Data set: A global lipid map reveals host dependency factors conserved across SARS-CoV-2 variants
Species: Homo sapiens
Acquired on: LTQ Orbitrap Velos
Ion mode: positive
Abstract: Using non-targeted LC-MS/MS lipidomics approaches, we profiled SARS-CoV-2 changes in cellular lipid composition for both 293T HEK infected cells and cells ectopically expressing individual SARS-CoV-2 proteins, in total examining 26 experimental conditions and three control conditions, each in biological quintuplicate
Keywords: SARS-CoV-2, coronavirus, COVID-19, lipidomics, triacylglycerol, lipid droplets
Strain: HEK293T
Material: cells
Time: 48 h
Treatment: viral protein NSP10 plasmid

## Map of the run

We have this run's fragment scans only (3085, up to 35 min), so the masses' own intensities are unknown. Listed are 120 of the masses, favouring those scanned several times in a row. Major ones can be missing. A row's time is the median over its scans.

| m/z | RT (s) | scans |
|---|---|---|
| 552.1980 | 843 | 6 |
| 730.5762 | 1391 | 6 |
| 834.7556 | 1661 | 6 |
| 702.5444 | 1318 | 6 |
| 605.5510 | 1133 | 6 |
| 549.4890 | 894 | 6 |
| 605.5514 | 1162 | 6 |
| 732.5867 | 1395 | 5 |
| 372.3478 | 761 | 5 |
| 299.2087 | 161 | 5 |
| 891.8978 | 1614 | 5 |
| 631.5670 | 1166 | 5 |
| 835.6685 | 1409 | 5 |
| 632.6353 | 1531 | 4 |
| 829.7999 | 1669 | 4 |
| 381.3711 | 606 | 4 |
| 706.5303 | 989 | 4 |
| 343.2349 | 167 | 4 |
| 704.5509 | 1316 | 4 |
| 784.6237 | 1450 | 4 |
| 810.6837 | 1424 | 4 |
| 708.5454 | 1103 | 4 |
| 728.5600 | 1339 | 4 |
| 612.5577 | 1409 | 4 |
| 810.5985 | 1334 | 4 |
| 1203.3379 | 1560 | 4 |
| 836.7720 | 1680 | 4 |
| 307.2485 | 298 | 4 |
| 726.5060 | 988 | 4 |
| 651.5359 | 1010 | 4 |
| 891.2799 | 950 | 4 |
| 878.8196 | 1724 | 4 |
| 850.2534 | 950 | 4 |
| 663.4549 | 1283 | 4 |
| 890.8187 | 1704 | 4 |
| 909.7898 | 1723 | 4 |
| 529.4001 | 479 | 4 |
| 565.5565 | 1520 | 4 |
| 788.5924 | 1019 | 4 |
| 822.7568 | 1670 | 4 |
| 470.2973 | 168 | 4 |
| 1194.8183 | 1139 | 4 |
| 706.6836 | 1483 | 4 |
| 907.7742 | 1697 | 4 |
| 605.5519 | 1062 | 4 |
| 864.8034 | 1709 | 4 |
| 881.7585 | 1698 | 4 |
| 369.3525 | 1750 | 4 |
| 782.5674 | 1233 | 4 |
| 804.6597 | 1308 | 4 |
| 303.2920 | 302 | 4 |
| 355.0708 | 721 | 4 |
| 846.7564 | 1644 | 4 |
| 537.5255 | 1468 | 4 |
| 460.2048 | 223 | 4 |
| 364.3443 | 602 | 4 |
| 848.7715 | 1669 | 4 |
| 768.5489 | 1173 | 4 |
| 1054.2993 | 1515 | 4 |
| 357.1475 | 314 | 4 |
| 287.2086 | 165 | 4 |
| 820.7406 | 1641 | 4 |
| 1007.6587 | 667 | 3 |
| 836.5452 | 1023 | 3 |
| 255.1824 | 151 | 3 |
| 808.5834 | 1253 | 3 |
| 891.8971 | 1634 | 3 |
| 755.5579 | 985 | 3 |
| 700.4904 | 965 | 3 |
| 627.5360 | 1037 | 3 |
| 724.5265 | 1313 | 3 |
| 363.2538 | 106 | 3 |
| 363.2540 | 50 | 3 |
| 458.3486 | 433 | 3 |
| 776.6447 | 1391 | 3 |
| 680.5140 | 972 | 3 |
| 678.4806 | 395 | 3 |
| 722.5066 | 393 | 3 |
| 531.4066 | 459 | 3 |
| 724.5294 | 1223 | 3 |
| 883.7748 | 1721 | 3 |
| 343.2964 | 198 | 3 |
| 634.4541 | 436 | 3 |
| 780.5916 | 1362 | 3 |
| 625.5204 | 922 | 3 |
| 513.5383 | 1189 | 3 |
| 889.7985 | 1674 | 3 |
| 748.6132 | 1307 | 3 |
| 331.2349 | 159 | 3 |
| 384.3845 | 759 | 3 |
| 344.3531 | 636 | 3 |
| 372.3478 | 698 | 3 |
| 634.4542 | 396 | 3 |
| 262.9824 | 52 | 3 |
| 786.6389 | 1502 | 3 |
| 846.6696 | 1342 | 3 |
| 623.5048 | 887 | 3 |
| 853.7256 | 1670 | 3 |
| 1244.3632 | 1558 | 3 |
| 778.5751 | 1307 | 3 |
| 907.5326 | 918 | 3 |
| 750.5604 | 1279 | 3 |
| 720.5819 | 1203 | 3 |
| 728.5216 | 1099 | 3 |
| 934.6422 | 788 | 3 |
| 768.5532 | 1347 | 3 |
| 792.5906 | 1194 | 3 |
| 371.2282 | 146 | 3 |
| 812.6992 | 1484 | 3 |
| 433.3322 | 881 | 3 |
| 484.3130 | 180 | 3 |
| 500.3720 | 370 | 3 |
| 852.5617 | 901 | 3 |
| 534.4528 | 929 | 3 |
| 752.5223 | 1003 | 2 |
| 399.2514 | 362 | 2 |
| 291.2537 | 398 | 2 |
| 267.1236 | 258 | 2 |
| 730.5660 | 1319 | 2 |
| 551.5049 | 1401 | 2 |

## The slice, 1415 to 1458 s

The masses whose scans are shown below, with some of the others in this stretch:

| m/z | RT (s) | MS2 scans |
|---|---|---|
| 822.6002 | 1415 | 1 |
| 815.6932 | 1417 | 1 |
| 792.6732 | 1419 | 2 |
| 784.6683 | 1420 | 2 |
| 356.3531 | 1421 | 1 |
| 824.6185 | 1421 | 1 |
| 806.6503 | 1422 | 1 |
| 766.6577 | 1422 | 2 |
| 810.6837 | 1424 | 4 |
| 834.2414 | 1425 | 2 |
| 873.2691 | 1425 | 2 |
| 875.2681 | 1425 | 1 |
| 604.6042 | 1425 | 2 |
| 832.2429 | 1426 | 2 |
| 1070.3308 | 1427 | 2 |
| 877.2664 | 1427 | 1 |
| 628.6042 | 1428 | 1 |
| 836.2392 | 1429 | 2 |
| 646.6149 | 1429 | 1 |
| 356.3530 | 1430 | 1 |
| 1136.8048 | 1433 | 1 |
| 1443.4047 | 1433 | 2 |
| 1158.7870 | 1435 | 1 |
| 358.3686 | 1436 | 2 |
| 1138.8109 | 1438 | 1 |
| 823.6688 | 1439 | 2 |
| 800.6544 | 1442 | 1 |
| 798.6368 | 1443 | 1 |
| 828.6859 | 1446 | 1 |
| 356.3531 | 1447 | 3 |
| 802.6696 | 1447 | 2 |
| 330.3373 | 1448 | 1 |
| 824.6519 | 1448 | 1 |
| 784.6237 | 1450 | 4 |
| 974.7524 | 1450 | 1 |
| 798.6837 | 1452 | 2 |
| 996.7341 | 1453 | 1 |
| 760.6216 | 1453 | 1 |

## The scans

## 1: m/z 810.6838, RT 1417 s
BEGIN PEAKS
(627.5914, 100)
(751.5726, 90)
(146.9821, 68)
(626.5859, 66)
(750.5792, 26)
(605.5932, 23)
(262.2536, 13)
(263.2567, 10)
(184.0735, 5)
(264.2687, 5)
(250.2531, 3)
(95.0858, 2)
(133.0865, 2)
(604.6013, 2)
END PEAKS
Best ion formula, uncertain: C48H92NO8+.

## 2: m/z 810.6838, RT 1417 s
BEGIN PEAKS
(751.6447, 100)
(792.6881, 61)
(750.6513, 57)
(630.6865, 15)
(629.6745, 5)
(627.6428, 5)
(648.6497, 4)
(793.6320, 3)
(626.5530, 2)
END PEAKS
Best ion formula, uncertain: C48H92NO8+. A better scan would help confirm this. Some main peaks are unassigned, so the spectrum may be mixed.

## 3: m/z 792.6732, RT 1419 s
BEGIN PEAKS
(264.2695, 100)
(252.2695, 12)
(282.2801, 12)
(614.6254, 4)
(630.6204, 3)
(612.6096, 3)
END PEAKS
Probably HexCer 42:2;O2, C48H91NO8, as [M+H-H2O]+. (p = 0.82)

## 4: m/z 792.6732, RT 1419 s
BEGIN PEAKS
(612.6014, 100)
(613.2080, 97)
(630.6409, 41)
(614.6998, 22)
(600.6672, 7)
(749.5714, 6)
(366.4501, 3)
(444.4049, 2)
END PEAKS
The ion is C48H90NO7+. A better scan would help confirm this.

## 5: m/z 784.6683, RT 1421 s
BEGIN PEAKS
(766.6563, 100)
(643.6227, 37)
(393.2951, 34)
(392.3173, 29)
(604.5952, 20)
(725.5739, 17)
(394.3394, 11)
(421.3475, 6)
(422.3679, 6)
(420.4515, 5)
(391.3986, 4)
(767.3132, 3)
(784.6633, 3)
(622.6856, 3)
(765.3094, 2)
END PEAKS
Fragments: 766.6563 C46H88NO7+, 421.3475 C30H45O+, 392.3173 C24H42NO3+. Likely formula C46H89NO8 ([M+H]+, ion C46H90NO8+). (p = 0.80)

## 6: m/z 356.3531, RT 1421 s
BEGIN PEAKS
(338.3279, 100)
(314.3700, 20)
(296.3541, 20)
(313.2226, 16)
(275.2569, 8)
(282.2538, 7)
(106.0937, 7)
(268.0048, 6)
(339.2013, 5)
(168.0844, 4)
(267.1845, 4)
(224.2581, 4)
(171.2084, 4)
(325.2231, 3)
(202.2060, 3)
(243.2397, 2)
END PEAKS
The ion is C22H46NO2+. Some main peaks are unassigned, so the spectrum may be mixed.

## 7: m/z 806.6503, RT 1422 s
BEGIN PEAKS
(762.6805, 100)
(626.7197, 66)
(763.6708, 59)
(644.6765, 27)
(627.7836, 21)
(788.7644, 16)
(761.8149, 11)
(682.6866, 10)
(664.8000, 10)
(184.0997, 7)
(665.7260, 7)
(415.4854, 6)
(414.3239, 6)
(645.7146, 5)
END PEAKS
Elutes with scan 5, and the two masses fit one molecule, C46H89NO8, as [M+H]+ there and [M+Na]+ here. That would make the ion C46H89NNaO8+.

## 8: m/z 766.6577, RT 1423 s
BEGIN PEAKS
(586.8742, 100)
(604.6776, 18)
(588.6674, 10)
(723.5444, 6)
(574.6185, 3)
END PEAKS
The ion is C46H88NO7+. A better scan would help confirm this. Some main peaks are unassigned, so the spectrum may be mixed.

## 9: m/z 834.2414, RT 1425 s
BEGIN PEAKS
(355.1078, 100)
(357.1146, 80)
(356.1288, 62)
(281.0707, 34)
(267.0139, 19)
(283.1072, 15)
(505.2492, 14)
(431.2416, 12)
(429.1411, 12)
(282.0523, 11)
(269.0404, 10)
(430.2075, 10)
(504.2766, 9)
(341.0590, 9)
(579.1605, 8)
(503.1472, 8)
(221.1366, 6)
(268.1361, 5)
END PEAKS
Likely siloxane background ion. A better scan would help confirm this. (p = 0.93)

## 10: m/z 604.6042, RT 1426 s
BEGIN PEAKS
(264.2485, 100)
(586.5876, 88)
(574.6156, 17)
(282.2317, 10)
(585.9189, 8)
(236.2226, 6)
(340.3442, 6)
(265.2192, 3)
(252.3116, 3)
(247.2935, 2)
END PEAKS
The ion is C40H78NO2+. A better scan would help confirm this. Some main peaks are unassigned, so the spectrum may be mixed.

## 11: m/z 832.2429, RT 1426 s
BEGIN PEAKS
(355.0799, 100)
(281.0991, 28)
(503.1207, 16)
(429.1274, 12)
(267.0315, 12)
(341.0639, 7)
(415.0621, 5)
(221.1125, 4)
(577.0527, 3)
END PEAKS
Likely siloxane background ion. A better scan would help confirm this. (p = 0.93)

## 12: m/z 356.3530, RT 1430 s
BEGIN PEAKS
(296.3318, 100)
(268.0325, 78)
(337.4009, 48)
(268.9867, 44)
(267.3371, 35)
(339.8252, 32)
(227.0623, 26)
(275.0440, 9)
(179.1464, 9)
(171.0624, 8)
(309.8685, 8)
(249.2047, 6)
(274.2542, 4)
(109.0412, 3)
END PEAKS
Likely formula C22H45NO2 ([M+H]+, ion C22H46NO2+).

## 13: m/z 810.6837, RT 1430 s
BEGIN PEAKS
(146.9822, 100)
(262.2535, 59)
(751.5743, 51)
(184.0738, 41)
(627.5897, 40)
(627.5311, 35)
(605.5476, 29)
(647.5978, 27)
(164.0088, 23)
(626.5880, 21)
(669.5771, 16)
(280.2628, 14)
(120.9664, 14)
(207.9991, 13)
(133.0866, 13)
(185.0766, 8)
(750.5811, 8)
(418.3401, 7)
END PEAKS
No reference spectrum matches. No formula scored well. By mass alone: 133.0866 C6H13O3+.

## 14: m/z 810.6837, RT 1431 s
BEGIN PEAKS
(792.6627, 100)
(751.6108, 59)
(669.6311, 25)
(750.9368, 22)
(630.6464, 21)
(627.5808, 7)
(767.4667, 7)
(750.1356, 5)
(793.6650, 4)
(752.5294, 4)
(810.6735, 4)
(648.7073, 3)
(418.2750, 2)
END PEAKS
Best ion formula, uncertain: C48H92NO8+.

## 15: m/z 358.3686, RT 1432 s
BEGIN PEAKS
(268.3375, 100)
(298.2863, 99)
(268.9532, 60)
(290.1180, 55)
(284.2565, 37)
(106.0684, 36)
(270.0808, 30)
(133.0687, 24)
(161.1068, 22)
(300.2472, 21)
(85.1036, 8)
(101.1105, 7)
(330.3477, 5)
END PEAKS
The ion is C22H48NO2+.

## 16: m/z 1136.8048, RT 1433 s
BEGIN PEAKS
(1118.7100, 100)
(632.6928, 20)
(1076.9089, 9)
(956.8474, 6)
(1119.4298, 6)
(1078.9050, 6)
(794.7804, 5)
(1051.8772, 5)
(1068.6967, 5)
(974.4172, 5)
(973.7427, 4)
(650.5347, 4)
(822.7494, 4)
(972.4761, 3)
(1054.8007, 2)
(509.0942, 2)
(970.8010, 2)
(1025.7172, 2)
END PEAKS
Best ion formula, uncertain: C60H114NO18+. A better scan would help confirm this. Some main peaks are unassigned, so the spectrum may be mixed.

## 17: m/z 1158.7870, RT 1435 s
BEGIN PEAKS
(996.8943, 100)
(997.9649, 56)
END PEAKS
Best ion formula, uncertain: C60H113NNaO18+. Another ion of the same compound would help confirm this.

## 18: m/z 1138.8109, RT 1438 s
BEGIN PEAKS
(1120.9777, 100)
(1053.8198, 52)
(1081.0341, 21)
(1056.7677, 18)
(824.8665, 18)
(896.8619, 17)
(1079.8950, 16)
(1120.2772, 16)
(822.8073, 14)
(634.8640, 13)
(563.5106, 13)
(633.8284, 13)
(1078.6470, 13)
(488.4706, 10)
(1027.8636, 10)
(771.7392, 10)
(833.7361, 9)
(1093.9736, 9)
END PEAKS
Best ion formula, uncertain: C60H114NO18+. The selected precursor is its M+2 isotope peak.

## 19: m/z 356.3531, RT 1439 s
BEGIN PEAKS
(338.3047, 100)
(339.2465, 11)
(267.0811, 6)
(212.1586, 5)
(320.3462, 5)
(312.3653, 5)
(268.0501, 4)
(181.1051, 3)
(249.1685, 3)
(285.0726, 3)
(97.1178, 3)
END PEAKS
The ion is C22H46NO2+. Some main peaks are unassigned, so the spectrum may be mixed.

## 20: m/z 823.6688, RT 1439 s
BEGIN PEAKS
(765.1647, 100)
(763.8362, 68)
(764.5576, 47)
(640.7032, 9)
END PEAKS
The ion is C46H93N2NaO6P+. A better scan would help confirm this. Some main peaks are unassigned, so the spectrum may be mixed.

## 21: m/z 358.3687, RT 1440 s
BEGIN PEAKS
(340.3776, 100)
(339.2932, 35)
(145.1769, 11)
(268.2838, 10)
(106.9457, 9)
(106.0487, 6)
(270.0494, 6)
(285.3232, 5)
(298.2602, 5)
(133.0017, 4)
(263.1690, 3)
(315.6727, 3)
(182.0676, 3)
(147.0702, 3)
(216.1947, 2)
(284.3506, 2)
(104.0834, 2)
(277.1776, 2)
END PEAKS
Best ion formula, uncertain: C22H48NO2+. Some main peaks are unassigned, so the spectrum may be mixed.

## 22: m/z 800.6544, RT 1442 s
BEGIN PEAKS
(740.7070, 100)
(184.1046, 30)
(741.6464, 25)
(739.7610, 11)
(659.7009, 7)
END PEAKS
Best ion formula, uncertain: C46H91NO7P+. A better scan would help confirm this. Some main peaks are unassigned, so the spectrum may be mixed.

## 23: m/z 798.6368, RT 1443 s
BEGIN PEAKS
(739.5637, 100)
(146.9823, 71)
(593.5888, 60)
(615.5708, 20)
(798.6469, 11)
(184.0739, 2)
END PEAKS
Fragment formulas: 739.5637 C41H81NaO7P+, 593.5888 C39H77O3+, 146.9823 C2H5NaO4P+. Probably PC O-36:0, C44H90NO7P, as [M+Na]+. (p = 0.76)

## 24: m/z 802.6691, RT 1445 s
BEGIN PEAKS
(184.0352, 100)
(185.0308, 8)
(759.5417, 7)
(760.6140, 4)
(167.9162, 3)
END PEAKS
Best ion formula, uncertain: C46H93NO7P+. A better scan would help confirm this.

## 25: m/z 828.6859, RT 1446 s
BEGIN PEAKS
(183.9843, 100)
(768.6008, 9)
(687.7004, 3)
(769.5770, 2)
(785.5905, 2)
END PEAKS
Best ion formula, uncertain: C48H95NO7P+. A better scan would help confirm this. Some main peaks are unassigned, so the spectrum may be mixed.

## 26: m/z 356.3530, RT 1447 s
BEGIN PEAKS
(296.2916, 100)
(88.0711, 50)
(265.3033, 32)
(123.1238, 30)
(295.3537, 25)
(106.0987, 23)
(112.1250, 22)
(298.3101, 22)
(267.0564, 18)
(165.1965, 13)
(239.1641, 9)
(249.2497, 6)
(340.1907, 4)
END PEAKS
The ion is C22H46NO2+. Some main peaks are unassigned, so the spectrum may be mixed.

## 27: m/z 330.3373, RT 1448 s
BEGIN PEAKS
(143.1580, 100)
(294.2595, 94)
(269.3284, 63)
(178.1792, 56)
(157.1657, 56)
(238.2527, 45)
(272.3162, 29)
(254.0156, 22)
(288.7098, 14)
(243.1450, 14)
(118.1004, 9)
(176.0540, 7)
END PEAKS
Best ion formula, uncertain: C20H44NO2+. Some main peaks are unassigned, so the spectrum may be mixed.

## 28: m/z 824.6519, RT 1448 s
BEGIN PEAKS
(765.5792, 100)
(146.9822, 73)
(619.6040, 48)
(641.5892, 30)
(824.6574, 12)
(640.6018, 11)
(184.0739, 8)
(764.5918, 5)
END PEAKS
Assigned ions: 765.5792 C43H83NaO7P+, 641.5892 C43H77O3+, 619.6040 C41H79O3+, 146.9822 C2H5NaO4P+. Best ion formula, uncertain: C46H92NNaO7P+. (p = 0.64) Class: Glycerophospholipids.

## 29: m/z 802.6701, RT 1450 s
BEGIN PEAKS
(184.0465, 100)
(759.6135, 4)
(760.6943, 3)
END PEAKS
Best ion formula, uncertain: C46H93NO7P+. A better scan would help confirm this.

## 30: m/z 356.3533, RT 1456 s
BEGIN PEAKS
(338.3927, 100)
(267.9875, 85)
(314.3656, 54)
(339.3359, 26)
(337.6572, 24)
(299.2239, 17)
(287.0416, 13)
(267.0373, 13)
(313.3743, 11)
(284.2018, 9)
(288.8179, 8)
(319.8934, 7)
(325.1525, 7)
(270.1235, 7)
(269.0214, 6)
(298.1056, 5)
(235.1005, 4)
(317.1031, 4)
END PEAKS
Best ion formula, uncertain: C22H46NO2+. Some main peaks are unassigned, so the spectrum may be mixed.

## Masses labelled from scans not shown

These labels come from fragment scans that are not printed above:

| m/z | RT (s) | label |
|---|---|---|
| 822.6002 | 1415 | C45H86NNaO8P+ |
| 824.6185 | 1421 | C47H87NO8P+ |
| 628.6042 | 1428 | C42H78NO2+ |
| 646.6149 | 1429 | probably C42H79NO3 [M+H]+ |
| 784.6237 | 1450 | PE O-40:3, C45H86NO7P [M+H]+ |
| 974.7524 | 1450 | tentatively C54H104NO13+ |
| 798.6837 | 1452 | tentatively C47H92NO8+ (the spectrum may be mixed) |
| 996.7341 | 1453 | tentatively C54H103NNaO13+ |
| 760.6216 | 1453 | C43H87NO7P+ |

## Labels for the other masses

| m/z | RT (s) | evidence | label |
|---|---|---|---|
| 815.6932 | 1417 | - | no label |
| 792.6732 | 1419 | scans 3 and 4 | likely HexCer 42:2;O2, C48H91NO8 [M+H-H2O]+ |
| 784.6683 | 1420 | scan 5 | probably C46H89NO8 [M+H]+ |
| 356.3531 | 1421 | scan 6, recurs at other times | probably C22H46NO2+ (the spectrum may be mixed) (perhaps background, or a peak's tail) |
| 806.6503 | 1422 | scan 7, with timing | probably [M+Na]+ of the molecule that gives 784.6683 (C46H89NO8) |
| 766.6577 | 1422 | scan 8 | probably C46H88NO7+ (the spectrum may be mixed) |
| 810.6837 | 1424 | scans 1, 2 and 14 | tentatively C48H92NO8+ |
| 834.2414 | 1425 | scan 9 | probably a siloxane background ion |
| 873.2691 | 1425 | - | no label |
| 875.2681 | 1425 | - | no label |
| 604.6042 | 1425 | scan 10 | probably C40H78NO2+ (the spectrum may be mixed) |
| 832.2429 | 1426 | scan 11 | probably a siloxane background ion |
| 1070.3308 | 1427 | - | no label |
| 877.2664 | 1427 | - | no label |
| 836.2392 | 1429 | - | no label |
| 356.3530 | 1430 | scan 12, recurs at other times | probably C22H45NO2 [M+H]+ (perhaps background, or a peak's tail) |
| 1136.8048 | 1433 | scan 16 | tentatively C60H114NO18+ (the spectrum may be mixed) |
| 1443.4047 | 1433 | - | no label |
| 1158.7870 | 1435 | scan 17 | tentatively C60H113NNaO18+ |
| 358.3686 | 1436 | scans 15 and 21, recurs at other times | probably C22H48NO2+ (perhaps background, or a peak's tail) |
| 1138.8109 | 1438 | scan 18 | perhaps an isotope peak of C60H114NO18+ |
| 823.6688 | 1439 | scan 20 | probably C46H93N2NaO6P+ (the spectrum may be mixed) |
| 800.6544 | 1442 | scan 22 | tentatively C46H91NO7P+ (the spectrum may be mixed) |
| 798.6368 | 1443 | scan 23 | likely PC O-36:0, C44H90NO7P [M+Na]+ |
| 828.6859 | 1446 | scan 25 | tentatively C48H95NO7P+ (the spectrum may be mixed) |
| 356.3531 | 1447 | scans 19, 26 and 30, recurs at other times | probably C22H46NO2+ (the spectrum may be mixed) (perhaps background, or a peak's tail) |
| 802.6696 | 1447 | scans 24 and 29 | tentatively C46H93NO7P+ |
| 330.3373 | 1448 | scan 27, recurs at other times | tentatively C20H44NO2+ (the spectrum may be mixed) (perhaps background, or a peak's tail) |
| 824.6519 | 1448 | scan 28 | tentatively C46H92NNaO7P+ |

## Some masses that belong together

- At 1420 s, 2 masses probably come from one molecule, C46H89NO8: 784.6683 [M+H]+ and 806.6503 [M+Na]+.